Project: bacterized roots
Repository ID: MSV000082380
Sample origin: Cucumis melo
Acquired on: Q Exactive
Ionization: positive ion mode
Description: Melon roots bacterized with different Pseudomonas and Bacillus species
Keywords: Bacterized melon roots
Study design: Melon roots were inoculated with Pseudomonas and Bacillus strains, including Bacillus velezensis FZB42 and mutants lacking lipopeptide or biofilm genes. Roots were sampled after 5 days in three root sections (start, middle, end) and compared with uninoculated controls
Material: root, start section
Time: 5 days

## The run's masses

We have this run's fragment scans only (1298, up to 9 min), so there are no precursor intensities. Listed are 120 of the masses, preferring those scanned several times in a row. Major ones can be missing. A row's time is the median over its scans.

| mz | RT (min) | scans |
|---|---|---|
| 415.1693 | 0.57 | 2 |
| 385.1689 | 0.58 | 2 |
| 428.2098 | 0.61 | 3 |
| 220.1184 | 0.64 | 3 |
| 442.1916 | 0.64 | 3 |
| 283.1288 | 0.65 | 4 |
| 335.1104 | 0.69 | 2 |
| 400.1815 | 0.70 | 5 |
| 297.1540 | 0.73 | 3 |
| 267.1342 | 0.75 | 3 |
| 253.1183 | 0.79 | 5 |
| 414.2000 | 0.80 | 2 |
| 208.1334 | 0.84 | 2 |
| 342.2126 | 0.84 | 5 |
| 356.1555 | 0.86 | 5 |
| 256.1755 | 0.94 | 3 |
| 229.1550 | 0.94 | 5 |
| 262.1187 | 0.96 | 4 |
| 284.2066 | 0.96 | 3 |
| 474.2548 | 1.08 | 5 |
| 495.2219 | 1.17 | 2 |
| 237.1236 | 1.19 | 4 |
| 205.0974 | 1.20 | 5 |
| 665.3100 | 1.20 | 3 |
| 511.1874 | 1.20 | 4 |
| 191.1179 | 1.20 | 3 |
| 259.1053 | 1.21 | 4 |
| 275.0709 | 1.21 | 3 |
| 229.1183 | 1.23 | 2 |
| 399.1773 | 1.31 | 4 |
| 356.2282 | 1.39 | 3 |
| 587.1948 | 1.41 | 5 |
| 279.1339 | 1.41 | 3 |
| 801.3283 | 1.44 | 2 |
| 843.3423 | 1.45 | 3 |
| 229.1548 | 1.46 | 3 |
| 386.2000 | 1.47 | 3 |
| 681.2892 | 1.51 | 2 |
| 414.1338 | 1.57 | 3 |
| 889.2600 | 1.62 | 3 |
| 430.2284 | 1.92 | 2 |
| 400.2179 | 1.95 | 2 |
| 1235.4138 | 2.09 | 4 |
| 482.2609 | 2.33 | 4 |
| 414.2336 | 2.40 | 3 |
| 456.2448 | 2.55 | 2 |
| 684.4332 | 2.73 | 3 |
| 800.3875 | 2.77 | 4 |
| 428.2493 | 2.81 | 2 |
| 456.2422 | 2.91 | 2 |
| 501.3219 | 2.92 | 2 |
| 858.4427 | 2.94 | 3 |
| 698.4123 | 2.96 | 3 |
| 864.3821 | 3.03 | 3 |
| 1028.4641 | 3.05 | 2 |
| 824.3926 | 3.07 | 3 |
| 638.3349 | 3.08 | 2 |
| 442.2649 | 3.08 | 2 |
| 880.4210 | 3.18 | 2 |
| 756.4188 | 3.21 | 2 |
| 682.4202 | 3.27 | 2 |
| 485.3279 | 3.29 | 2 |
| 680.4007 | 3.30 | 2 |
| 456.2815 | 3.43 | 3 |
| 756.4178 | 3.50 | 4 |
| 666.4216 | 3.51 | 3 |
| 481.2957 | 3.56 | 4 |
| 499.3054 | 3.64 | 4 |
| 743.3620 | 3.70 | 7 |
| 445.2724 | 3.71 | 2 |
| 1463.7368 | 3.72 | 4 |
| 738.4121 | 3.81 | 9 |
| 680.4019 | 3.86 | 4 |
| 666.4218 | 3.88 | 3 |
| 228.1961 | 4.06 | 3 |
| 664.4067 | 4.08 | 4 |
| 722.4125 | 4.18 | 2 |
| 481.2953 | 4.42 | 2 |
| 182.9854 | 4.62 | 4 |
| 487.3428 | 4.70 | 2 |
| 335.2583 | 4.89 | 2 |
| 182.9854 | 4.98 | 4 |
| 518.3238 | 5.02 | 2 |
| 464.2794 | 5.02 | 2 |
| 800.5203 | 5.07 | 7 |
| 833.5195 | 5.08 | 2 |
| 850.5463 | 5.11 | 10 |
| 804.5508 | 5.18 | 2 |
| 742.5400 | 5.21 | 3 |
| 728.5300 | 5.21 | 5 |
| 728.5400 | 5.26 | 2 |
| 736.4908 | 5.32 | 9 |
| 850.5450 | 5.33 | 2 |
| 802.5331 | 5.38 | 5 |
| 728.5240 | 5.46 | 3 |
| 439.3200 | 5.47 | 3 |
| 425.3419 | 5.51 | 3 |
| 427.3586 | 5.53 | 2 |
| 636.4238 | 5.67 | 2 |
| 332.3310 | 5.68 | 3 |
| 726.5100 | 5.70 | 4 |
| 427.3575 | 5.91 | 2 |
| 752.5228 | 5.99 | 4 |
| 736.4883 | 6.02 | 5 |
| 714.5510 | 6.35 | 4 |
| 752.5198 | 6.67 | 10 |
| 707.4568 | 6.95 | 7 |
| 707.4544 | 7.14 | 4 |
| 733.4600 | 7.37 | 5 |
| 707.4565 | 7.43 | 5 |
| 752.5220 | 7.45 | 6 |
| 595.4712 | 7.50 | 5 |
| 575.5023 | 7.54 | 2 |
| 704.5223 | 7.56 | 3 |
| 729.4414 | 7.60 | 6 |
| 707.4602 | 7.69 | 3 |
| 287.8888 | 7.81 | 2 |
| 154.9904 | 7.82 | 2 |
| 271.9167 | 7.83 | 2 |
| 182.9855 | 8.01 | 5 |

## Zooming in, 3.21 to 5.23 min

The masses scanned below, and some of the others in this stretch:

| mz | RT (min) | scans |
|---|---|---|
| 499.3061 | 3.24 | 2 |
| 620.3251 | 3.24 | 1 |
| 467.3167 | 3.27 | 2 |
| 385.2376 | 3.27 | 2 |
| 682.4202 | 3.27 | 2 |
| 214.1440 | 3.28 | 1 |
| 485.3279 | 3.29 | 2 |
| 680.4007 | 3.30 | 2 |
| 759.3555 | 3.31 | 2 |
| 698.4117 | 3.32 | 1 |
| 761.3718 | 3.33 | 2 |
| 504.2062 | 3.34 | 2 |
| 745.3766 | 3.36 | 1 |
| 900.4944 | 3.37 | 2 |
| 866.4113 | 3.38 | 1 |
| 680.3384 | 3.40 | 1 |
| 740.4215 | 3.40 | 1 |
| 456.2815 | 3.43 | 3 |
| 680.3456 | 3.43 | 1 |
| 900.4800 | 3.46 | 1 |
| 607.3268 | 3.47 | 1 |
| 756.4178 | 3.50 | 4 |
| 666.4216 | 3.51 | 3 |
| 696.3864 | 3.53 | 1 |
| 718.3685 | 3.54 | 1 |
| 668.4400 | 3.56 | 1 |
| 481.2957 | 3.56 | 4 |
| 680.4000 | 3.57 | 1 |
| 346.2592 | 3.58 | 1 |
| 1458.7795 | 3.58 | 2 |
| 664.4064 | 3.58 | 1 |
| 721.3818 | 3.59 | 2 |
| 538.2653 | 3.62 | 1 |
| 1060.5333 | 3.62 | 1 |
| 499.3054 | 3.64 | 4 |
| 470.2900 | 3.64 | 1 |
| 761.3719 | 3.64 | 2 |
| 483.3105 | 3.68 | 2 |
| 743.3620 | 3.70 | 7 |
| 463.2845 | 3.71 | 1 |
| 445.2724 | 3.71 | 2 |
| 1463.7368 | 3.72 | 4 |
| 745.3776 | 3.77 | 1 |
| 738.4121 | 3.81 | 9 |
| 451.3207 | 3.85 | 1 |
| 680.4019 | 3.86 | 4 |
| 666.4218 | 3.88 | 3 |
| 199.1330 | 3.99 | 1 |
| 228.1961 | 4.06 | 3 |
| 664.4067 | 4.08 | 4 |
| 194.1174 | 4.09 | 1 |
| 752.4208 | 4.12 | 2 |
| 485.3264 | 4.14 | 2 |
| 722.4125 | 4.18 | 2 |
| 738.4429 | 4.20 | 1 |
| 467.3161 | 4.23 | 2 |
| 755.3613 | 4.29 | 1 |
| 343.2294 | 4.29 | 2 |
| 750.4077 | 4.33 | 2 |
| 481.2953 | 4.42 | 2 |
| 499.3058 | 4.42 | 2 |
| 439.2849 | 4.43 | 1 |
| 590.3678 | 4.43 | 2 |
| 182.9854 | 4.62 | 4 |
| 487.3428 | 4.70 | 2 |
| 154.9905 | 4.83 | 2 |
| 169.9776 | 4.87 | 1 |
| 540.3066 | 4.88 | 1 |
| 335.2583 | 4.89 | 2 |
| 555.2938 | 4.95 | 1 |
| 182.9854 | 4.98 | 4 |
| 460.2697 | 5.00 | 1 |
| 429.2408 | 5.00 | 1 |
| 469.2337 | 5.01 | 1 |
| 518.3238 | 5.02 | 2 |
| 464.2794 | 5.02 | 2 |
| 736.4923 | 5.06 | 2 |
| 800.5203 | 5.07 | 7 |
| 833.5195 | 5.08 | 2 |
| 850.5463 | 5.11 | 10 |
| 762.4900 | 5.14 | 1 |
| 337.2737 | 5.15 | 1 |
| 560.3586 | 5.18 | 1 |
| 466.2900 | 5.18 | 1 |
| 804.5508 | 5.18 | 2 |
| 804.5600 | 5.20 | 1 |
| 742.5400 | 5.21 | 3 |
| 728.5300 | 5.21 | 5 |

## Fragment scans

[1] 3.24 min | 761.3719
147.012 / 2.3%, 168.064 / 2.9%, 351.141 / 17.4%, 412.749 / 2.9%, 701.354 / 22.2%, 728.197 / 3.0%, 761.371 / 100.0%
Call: Tentative composition C38H58NaO14+. Confidence 0.89. Class: Steroids and steroid derivatives.

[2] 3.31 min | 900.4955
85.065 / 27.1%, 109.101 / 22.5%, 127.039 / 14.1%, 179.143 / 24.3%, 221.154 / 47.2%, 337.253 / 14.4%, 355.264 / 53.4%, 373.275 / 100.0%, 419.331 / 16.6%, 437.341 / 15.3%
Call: Likely formula C45H70O17 ([M+NH4]+, ion C45H74NO17+). Confidence 0.85.

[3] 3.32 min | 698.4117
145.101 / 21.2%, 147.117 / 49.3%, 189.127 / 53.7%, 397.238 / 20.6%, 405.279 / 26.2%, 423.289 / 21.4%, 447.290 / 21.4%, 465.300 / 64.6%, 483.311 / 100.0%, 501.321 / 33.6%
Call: The ion is C36H60NO12+. Confidence 0.99.

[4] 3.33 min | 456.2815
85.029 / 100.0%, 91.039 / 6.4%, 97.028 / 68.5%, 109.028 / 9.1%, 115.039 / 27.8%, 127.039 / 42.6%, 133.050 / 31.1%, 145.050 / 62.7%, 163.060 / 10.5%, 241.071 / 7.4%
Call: Tentatively CCCCCCCCOC1OC(COC2OC(C)C(O)C(O)C2O)C(O)C(O)C1O or a related isomer (C20H38O10, [M+NH4]+). Confidence 0.52. Class: Fatty Acyls.

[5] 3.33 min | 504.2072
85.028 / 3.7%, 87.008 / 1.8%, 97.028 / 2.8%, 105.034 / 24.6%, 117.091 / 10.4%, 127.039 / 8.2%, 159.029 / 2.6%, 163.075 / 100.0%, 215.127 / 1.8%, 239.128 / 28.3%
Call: Low-mass fragments fit 127.039 C6H7O3+, 117.091 C6H13O2+. Tentative formulas, best first: C22H34NO12+ 0.88. Top candidate: [M+NH4]+ of C22H30O12.

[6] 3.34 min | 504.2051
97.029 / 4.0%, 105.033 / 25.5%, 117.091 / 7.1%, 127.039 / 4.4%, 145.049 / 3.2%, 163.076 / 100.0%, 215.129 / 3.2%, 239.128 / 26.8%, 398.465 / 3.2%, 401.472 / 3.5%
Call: Low-mass fragments fit 117.091 C6H13O2+. Tentative formulas, best first: C20H35NNaO12+ 0.53; C26H34NO7S+ 0.46. Top candidate: [M+Na]+ of C20H35NO12.

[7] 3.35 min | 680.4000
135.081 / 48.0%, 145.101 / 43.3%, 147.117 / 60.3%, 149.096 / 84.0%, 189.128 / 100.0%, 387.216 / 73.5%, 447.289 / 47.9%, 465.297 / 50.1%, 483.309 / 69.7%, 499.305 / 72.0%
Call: Likely formula C36H54O11 ([M+NH4]+, ion C36H58NO11+). This scan alone may not settle the call. Confidence 0.73.

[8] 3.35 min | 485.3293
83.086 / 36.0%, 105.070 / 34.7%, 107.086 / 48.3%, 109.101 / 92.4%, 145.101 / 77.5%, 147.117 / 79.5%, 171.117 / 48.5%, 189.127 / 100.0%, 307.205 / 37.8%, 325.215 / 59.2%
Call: Likely formula C30H44O5 ([M+H]+, ion C30H45O5+). Confidence 0.74.
Chance of each structure for C30H44O5 [M+H]+: 0.16 CC(C)=CC1CC(C)(O)C2C(CC3(C)C4CC=C5C(CC(O)C(=O)C5(C)C)C4(C)C(=O)CC23C)O1 | 0.10 CC1C(=O)CC(C(C)(C)O)OC2CC3(C)C4CC=C5C(CC(=O)CC5(C)C)C4(C)C(=O)CC3(C)C21 | 0.07 CC(C)=CC1COC2CC3(C)C4CC=C5C(CC(=O)C(O)C5(C)C)C4(C)C(=O)CC3(C)C2C1(C)O | 0.67 not listed

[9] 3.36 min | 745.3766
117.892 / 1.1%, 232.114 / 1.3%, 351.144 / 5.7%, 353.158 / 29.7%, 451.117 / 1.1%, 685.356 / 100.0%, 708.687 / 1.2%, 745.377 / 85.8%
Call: Precursor loses C2H4O2 to 685.356. Tentatively CC(=O)OC(C)(C)C=CC(=O)C(C)(O)C1C(O)CC2(C)C3CC=C4C(CC(OC5OC(CO)C(O)C(O)C5O)C(O)C4(C)C)C3(C)C(=O)CC12C or a related isomer (C38H58O13, [M+Na]+). Confidence 0.51. Class: Steroids and steroid derivatives.
Chance of each structure for C38H58O13 [M+Na]+: 0.37 CC(=O)OC(C)(C)C=CC(=O)C(C)(O)C1C(O)CC2(C)C3CC=C4C(CC(OC5OC(CO)C(O)C(O)C5O)C(O)C4(C)C)C3(C)C(=O)CC12C | 0.04 CC(=O)OC(C)(C)C=CC(=O)C(C)(O)C1C(O)CC2(C)C3CC=C4C(CC(O)C(OC5OC(CO)C(O)C(O)C5O)C4(C)C)C3(C)C(=O)CC12C (in silico) | 0.59 not listed

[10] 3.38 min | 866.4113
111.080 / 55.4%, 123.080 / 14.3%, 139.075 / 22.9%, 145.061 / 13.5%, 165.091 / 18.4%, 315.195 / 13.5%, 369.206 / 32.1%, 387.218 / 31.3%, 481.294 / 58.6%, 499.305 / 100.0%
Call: Tentative composition C42H64N3O14S+. Confidence 0.61.
Chance of each structure for C42H63N3O14S [M+H]+: 0.15 CC(=O)OC(C)(C)C(CC(=O)C(C)(O)C1C(O)CC2(C)C3CC=C4C(CC(O)C(=O)C4(C)C)C3(C)C(=O)CC12C)SCC(NC(=O)CCC(N)C(=O)O)C(=O)NCC(=O)O (in silico) | 0.85 not listed

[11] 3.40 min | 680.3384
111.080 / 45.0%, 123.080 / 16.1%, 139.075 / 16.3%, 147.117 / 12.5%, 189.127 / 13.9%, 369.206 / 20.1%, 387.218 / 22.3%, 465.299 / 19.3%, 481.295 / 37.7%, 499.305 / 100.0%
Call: Low-mass fragments fit 147.117 C11H15+, 111.080 C7H11O+.

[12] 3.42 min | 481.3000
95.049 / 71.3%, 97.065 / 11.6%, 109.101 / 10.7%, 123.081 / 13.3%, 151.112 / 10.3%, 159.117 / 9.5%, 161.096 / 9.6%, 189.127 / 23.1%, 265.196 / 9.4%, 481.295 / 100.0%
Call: Low-mass fragments fit 151.112 C10H15O+, 123.081 C8H11O+, 109.101 C8H13+, 97.065 C6H9O+, 95.049 C6H7O+. Tentative formulas, best first: C28H41N4OS+ 0.15; C27H45O5S+ 0.12.

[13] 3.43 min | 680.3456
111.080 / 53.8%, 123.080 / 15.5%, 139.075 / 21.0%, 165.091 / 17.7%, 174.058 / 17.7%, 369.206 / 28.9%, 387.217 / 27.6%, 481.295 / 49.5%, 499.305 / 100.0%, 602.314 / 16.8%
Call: Tentative composition C35H54NO10S+. This ion alone may not settle the call. Confidence 0.67.

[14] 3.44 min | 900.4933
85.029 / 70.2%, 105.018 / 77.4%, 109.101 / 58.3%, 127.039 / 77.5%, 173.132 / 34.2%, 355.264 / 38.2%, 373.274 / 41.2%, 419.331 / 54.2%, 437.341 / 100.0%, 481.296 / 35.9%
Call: Likely formula C45H70O17 ([M+NH4]+, ion C45H74NO17+). Confidence 0.78.

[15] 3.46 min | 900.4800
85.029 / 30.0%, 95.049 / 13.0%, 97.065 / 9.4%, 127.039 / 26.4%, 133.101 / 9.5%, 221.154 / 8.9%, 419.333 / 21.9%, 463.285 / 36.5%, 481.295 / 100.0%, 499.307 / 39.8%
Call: Low-mass fragments fit 133.101 C10H13+, 127.039 C6H7O3+, 97.065 C6H9O+, 95.049 C6H7O+, 85.029 C4H5O2+.

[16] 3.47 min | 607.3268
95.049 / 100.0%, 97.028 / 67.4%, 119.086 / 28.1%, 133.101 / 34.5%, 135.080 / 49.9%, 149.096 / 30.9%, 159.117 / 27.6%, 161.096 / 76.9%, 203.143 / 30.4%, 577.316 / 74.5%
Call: Precursor loses CH2O to 577.316. Tentative composition C36H47O8+. This ion alone may not settle the call. Confidence 0.89.

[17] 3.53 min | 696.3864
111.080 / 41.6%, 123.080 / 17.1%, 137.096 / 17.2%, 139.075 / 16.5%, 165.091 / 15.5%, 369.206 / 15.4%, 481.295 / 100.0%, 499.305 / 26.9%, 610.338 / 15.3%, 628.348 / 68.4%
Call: Low-mass fragments fit 137.096 C9H13O+, 123.080 C8H11O+, 111.080 C7H11O+. Tentative formulas, best first: C36H59NO10P+ 0.20.

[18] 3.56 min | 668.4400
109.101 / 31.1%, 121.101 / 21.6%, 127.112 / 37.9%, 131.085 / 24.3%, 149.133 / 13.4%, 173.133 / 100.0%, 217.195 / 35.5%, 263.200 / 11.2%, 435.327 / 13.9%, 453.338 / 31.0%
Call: Tentative composition C36H62NO10+. Confidence 0.59.

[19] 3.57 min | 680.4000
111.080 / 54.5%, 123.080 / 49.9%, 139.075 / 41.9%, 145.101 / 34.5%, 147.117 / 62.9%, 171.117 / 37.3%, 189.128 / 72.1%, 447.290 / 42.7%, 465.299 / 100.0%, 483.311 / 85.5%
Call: Likely formula C36H54O11 ([M+NH4]+, ion C36H58NO11+). Confidence 0.87.

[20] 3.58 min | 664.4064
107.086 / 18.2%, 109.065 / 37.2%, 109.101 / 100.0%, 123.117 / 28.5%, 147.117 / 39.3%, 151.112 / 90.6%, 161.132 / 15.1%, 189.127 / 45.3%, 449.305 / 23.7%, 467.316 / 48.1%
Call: Likely formula C36H54O10 ([M+NH4]+, ion C36H58NO10+). Confidence 0.88.

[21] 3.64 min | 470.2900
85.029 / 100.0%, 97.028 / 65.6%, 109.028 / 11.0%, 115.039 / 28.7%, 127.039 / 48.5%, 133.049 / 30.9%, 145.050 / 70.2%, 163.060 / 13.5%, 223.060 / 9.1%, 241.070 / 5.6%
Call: Low-mass fragments fit 163.060 C6H11O5+, 127.039 C6H7O3+, 115.039 C5H7O3+, 97.028 C5H5O2+, 85.029 C4H5O2+. Tentative formulas, best first: C28H40NO5+ 0.89.

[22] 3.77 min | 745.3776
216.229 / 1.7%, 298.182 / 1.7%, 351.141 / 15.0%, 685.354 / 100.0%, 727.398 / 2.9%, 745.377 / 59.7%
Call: Precursor loses C2H4O2 to 685.354. [M+Na]+ of C38H58O13; probably Arvenin II, CC(=O)OC(C)(C)CCC(=O)C(C)(O)C1C(O)CC2(C)C3CC=C4C(CC(OC5OC(CO)C(O)C(O)C5O)C(=O)C4(C)C)C3(C)C(=O)CC12C or a near isomer. Confidence 0.79.
Chance of each structure for C38H58O13 [M+Na]+: 0.45 Arvenin II, CC(=O)OC(C)(C)CCC(=O)C(C)(O)C1C(O)CC2(C)C3CC=C4C(CC(OC5OC(CO)C(O)C(O)C5O)C(=O)C4(C)C)C3(C)C(=O)CC12C | 0.55 not listed

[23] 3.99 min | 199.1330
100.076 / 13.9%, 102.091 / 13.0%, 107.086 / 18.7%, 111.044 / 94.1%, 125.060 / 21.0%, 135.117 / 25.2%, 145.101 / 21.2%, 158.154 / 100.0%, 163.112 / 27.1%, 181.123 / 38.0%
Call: Precursor loses H2O to 181.123, 2 H2O to 163.112, 3 H2O to 145.101, CH2O2 + H2O to 135.117. Likely formula C11H18O3 ([M+H]+, ion C11H19O3+). Confidence 0.94.

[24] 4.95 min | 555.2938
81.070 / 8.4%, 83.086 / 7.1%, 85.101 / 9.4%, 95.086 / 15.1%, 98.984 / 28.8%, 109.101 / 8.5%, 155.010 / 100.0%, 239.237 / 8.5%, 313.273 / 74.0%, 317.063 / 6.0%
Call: Probably LPI 16:0, C25H49O12P, as [M+H-H2O]+. Confidence 0.83.

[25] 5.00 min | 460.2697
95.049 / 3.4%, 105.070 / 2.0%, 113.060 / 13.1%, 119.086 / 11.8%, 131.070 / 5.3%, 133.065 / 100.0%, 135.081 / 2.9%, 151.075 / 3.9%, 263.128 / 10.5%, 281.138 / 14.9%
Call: Tentative composition C26H38NO6+. Confidence 0.84.

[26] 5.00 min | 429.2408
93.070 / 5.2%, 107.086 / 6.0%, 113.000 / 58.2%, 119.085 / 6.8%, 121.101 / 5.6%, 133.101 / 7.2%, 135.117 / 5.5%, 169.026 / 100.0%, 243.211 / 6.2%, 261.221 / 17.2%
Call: The ion is C22H38O6P+. This ion alone may not settle the call. Confidence 0.96.

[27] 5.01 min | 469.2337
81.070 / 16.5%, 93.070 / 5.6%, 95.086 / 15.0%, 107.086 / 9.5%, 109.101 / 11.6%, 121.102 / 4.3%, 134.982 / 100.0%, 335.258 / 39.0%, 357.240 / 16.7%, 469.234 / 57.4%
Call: Likely formula C22H39O7P ([M+Na]+, ion C22H39NaO7P+). Confidence 0.97.

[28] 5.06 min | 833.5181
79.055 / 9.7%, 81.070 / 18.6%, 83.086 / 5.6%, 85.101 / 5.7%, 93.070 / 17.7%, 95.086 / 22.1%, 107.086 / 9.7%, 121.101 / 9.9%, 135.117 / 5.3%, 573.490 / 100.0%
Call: A weak lead: PI 34:3, C43H77O13P, [M+H]+. Confidence 0.52.

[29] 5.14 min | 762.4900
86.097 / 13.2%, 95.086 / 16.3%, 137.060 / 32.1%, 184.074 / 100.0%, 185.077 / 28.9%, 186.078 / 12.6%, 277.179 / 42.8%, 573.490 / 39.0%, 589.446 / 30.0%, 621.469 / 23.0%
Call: Precursor loses C2H8NO4P to 621.469. Low-mass fragments fit 95.086 C7H11+, 86.097 C5H12N+.

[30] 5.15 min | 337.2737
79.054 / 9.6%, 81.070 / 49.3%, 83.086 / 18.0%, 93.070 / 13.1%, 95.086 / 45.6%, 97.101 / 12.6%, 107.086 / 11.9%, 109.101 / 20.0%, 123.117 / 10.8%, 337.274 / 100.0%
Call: The ion is C21H37O3+. Confidence 1.00.

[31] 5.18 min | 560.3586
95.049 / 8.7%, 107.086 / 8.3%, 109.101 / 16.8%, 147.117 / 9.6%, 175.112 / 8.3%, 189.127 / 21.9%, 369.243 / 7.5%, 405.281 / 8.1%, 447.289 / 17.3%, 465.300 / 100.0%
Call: Likely formula C32H46O7 ([M+NH4]+, ion C32H50NO7+). Confidence 0.96. Class: Steroids and steroid derivatives.
Chance of each structure for C32H46O7 [M+NH4]+: 0.09 CC(=O)OC(C)(C)C=CC(=O)C(C)(O)C1C(O)CC2(C)C3CC=C4C(C=C(O)CC4(C)C)C3(C)C(=O)CC12C | 0.04 16-deoxycucurbitacin B, CC(=O)OC(C)(C)C=CC(=O)C(C)(O)C1CCC2(C)C3CC=C4C(CC(O)C(=O)C4(C)C)C3(C)C(=O)CC12C | 0.03 CC(=O)OC(C)(C)C=CC(=O)C(C)C1C(O)CC2(C)C3CC=C4C(CC(O)C(=O)C4(C)C)C3(C)C(=O)CC12C (in silico) | 0.84 not listed

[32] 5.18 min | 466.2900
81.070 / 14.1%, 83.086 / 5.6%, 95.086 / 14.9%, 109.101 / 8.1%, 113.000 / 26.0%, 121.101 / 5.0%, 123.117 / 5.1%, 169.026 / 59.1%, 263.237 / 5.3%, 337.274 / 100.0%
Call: Low-mass fragments fit 123.117 C9H15+, 109.101 C8H13+, 95.086 C7H11+, 83.086 C6H11+, 81.070 C6H9+.

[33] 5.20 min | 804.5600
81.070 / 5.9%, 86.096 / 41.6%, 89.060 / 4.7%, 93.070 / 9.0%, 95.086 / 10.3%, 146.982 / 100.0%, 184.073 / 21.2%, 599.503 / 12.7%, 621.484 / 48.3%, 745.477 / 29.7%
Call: Low-mass fragments fit 95.086 C7H11+, 93.070 C7H9+, 86.096 C5H12N+, 81.070 C6H9+.

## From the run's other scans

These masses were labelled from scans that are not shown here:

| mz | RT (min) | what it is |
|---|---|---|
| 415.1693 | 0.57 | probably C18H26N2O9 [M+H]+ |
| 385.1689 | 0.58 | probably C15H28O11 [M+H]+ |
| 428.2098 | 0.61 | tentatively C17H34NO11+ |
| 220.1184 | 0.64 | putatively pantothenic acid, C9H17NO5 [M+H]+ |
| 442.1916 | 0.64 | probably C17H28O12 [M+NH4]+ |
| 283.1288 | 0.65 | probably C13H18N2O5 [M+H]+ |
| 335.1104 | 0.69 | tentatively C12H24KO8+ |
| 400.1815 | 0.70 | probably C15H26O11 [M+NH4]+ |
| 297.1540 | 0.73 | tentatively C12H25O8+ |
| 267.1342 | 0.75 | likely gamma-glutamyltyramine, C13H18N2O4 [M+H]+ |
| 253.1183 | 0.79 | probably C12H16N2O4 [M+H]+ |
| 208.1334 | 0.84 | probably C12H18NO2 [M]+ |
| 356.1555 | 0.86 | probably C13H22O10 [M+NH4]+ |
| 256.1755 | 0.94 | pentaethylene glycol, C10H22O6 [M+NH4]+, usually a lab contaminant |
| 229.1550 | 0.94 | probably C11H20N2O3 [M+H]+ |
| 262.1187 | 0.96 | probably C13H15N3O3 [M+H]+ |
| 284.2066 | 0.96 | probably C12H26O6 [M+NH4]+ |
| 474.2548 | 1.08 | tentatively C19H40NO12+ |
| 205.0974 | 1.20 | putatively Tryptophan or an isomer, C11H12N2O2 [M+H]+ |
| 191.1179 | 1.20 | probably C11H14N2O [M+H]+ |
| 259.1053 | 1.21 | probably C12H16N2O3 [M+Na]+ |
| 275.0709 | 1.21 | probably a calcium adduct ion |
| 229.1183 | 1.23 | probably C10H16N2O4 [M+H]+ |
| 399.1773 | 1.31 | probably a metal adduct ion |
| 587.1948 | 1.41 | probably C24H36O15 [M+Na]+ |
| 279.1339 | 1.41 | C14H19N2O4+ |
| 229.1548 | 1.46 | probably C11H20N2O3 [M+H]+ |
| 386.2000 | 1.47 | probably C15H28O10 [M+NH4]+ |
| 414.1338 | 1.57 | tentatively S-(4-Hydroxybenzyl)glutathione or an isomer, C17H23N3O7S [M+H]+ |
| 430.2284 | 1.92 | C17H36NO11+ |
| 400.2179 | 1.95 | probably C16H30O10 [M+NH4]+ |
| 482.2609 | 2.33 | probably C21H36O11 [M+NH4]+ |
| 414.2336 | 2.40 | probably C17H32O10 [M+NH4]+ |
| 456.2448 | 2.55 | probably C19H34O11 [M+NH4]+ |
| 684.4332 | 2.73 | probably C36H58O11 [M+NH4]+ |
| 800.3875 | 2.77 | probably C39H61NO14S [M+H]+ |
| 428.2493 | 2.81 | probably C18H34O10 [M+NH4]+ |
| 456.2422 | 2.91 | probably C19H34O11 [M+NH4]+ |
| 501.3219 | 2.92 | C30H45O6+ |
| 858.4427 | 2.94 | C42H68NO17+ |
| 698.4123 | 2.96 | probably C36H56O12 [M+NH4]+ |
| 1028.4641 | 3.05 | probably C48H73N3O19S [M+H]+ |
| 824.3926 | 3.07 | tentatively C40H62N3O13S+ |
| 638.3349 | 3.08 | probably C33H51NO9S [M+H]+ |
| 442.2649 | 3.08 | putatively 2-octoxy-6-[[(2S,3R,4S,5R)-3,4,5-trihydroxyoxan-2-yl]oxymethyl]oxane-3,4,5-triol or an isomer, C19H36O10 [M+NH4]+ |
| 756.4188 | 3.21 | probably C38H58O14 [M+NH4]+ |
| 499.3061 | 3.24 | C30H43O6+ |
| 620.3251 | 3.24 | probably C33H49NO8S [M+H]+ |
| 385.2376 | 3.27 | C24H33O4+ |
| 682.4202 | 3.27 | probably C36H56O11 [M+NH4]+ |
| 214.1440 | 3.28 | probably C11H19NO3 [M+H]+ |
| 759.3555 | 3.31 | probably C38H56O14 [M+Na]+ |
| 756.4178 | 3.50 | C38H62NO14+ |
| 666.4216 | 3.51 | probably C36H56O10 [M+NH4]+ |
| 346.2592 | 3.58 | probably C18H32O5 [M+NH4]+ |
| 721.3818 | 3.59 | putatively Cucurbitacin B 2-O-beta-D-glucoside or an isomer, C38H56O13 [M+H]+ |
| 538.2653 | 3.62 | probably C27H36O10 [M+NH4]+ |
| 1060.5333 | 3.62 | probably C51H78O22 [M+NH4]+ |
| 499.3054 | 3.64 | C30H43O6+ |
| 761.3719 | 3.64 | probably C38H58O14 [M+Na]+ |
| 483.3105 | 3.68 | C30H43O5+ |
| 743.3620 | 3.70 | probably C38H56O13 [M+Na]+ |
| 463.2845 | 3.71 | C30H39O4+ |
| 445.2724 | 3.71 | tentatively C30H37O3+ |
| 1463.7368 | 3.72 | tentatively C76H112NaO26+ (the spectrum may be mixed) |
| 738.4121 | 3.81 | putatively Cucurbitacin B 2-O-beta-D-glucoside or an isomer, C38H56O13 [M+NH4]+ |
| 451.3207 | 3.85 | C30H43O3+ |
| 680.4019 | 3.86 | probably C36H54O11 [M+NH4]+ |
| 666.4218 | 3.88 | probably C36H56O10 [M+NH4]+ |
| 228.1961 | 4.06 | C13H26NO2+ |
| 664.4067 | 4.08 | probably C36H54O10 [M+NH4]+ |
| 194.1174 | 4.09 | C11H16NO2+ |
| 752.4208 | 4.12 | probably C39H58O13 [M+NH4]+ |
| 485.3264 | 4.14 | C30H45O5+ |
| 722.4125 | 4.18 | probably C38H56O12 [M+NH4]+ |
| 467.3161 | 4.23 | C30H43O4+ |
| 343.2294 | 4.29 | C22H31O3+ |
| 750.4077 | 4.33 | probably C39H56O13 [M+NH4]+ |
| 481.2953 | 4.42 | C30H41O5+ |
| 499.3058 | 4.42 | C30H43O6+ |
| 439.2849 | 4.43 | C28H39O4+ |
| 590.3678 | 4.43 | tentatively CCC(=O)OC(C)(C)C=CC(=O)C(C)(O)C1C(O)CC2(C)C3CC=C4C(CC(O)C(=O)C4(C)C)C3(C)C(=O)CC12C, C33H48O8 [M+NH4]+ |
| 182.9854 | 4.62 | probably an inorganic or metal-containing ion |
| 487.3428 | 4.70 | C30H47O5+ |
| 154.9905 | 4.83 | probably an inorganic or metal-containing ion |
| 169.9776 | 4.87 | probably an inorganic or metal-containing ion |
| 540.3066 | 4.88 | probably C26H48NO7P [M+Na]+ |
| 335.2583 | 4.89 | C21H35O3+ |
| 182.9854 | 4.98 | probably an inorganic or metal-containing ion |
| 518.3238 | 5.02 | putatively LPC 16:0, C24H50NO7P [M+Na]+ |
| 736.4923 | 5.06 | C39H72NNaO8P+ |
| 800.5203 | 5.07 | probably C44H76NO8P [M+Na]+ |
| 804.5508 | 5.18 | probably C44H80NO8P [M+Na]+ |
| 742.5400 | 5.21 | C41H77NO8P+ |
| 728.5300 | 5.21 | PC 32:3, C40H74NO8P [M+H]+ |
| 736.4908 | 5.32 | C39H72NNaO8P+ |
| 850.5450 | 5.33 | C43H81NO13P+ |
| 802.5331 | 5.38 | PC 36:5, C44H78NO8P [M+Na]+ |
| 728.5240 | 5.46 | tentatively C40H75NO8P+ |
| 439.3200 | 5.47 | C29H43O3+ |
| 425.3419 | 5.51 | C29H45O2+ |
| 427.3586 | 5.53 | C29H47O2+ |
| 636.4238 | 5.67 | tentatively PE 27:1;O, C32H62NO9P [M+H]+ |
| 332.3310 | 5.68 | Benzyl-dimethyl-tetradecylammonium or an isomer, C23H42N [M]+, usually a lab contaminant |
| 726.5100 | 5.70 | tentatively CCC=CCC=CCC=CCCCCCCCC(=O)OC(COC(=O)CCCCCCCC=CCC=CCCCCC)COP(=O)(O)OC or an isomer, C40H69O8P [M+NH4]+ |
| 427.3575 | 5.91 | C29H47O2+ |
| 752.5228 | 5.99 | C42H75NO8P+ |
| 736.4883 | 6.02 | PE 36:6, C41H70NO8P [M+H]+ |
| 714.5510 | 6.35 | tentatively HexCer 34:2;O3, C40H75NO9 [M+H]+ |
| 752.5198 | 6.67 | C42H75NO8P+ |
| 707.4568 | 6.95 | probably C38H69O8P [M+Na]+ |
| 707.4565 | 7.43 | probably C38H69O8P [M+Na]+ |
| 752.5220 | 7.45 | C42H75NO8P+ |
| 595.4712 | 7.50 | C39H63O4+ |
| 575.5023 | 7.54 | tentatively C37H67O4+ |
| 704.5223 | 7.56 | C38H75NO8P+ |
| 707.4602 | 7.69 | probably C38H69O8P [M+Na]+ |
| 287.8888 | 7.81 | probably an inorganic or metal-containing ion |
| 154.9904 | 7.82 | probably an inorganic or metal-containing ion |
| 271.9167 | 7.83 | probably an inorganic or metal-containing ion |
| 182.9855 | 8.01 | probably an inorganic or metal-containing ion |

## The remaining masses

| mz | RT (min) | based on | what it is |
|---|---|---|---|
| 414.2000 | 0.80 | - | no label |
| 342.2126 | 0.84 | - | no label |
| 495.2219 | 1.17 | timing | probably [2M+Na]+ of the molecule that gives 259.1053 (C12H16N2O3) |
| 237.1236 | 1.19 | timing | probably [M+H]+ of the molecule that gives 259.1053 (C12H16N2O3) |
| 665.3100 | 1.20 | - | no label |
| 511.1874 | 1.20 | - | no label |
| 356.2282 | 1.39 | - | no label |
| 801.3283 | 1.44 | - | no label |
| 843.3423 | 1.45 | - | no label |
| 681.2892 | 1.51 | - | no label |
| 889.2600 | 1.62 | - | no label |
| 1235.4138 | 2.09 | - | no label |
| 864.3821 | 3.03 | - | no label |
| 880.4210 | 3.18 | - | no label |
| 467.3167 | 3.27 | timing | probably [M+H-H2O]+ of the molecule that gives 485.3279 (C30H44O5) |
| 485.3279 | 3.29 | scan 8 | probably C30H44O5 [M+H]+ |
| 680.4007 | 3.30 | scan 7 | probably C36H54O11 [M+NH4]+ |
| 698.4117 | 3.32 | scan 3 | C36H60NO12+ |
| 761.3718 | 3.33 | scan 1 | tentatively C38H58NaO14+ |
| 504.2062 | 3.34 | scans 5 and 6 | no label |
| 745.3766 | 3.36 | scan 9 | tentatively CC(=O)OC(C)(C)C=CC(=O)C(C)(O)C1C(O)CC2(C)C3CC=C4C(CC(OC5OC(CO)C(O)C(O)C5O)C(O)C4(C)C)C3(C)C(=O)CC12C or an isomer, C38H58O13 [M+Na]+ |
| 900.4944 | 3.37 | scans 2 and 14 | probably C45H70O17 [M+NH4]+ |
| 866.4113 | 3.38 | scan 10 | tentatively C42H64N3O14S+ |
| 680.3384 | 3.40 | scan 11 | no label |
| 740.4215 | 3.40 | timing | probably [M+NH4]+ of the molecule that gives 745.3766 (C38H58O13) |
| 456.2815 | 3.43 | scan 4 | tentatively CCCCCCCCOC1OC(COC2OC(C)C(O)C(O)C2O)C(O)C(O)C1O or an isomer, C20H38O10 [M+NH4]+ |
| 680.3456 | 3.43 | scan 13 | tentatively C35H54NO10S+ |
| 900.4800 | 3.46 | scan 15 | no label |
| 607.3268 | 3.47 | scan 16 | tentatively C36H47O8+ |
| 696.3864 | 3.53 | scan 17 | no label |
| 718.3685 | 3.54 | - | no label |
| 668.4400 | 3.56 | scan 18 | tentatively C36H62NO10+ |
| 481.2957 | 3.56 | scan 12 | no label |
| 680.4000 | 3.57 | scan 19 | probably C36H54O11 [M+NH4]+ |
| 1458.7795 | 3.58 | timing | probably [2M+NH4]+ of the molecule that gives 721.3818 (putatively Cucurbitacin B 2-O-beta-D-glucoside or an isomer) |
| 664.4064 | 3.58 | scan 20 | probably C36H54O10 [M+NH4]+ |
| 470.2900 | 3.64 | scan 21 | no label |
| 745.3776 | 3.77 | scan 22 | likely Arvenin II or an isomer, C38H58O13 [M+Na]+ |
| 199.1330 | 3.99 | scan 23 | probably C11H18O3 [M+H]+ |
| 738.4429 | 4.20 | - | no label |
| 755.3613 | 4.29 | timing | probably [M+Na]+ of the molecule that gives 750.4077 (C39H56O13) |
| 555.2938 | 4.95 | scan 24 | likely LPI 16:0, C25H49O12P [M+H-H2O]+ |
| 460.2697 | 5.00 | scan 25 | tentatively C26H38NO6+ |
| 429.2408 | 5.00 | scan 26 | probably C22H38O6P+ |
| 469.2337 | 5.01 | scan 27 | probably C22H39O7P [M+Na]+ |
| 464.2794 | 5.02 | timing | probably [M+NH4]+ of the molecule that gives 469.2337 (C22H39O7P) |
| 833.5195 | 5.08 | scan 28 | tentatively PI 34:3, C43H77O13P [M+H]+ |
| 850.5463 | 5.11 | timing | probably [M+NH4]+ of the molecule that gives 833.5195 (tentatively PI 34:3) |
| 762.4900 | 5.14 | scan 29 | no label |
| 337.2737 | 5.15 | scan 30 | C21H37O3+ |
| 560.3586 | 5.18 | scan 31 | probably C32H46O7 [M+NH4]+ |
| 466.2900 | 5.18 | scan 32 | no label |
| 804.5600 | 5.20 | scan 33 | no label |
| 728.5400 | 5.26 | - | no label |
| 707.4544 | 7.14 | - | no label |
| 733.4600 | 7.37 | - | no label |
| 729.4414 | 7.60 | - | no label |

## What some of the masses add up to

- At 1.21 min, 3 masses probably come from one molecule, C12H16N2O3: 259.1053 [M+Na]+, 237.1236 [M+H]+ and 495.2219 [2M+Na]+.
- At 3.29 min, 2 masses probably come from one molecule, C30H44O5: 485.3279 [M+H]+ and 467.3167 [M+H-H2O]+.
- At 3.36 min, 2 masses probably come from one molecule, tentatively CC(=O)OC(C)(C)C=CC(=O)C(C)(O)C1C(O)CC2(C)C3CC=C4C(CC(OC5OC(CO)C(O)C(O)C5O)C(O)C4(C)C)C3(C)C(=O)CC12C or an isomer (C38H58O13): 745.3766 [M+Na]+ and 740.4215 [M+NH4]+.
- At 3.59 min, 2 masses probably come from one molecule, putatively Cucurbitacin B 2-O-beta-D-glucoside or an isomer (C38H56O13): 721.3818 [M+H]+ and 1458.7795 [2M+NH4]+.
- At 4.33 min, 2 masses probably come from one molecule, C39H56O13: 750.4077 [M+NH4]+ and 755.3613 [M+Na]+.
- At 5.01 min, 2 masses probably come from one molecule, C22H39O7P: 469.2337 [M+Na]+ and 464.2794 [M+NH4]+.
- At 5.08 min, 2 masses probably come from one molecule, tentatively PI 34:3 (C43H77O13P): 833.5195 [M+H]+ and 850.5463 [M+NH4]+.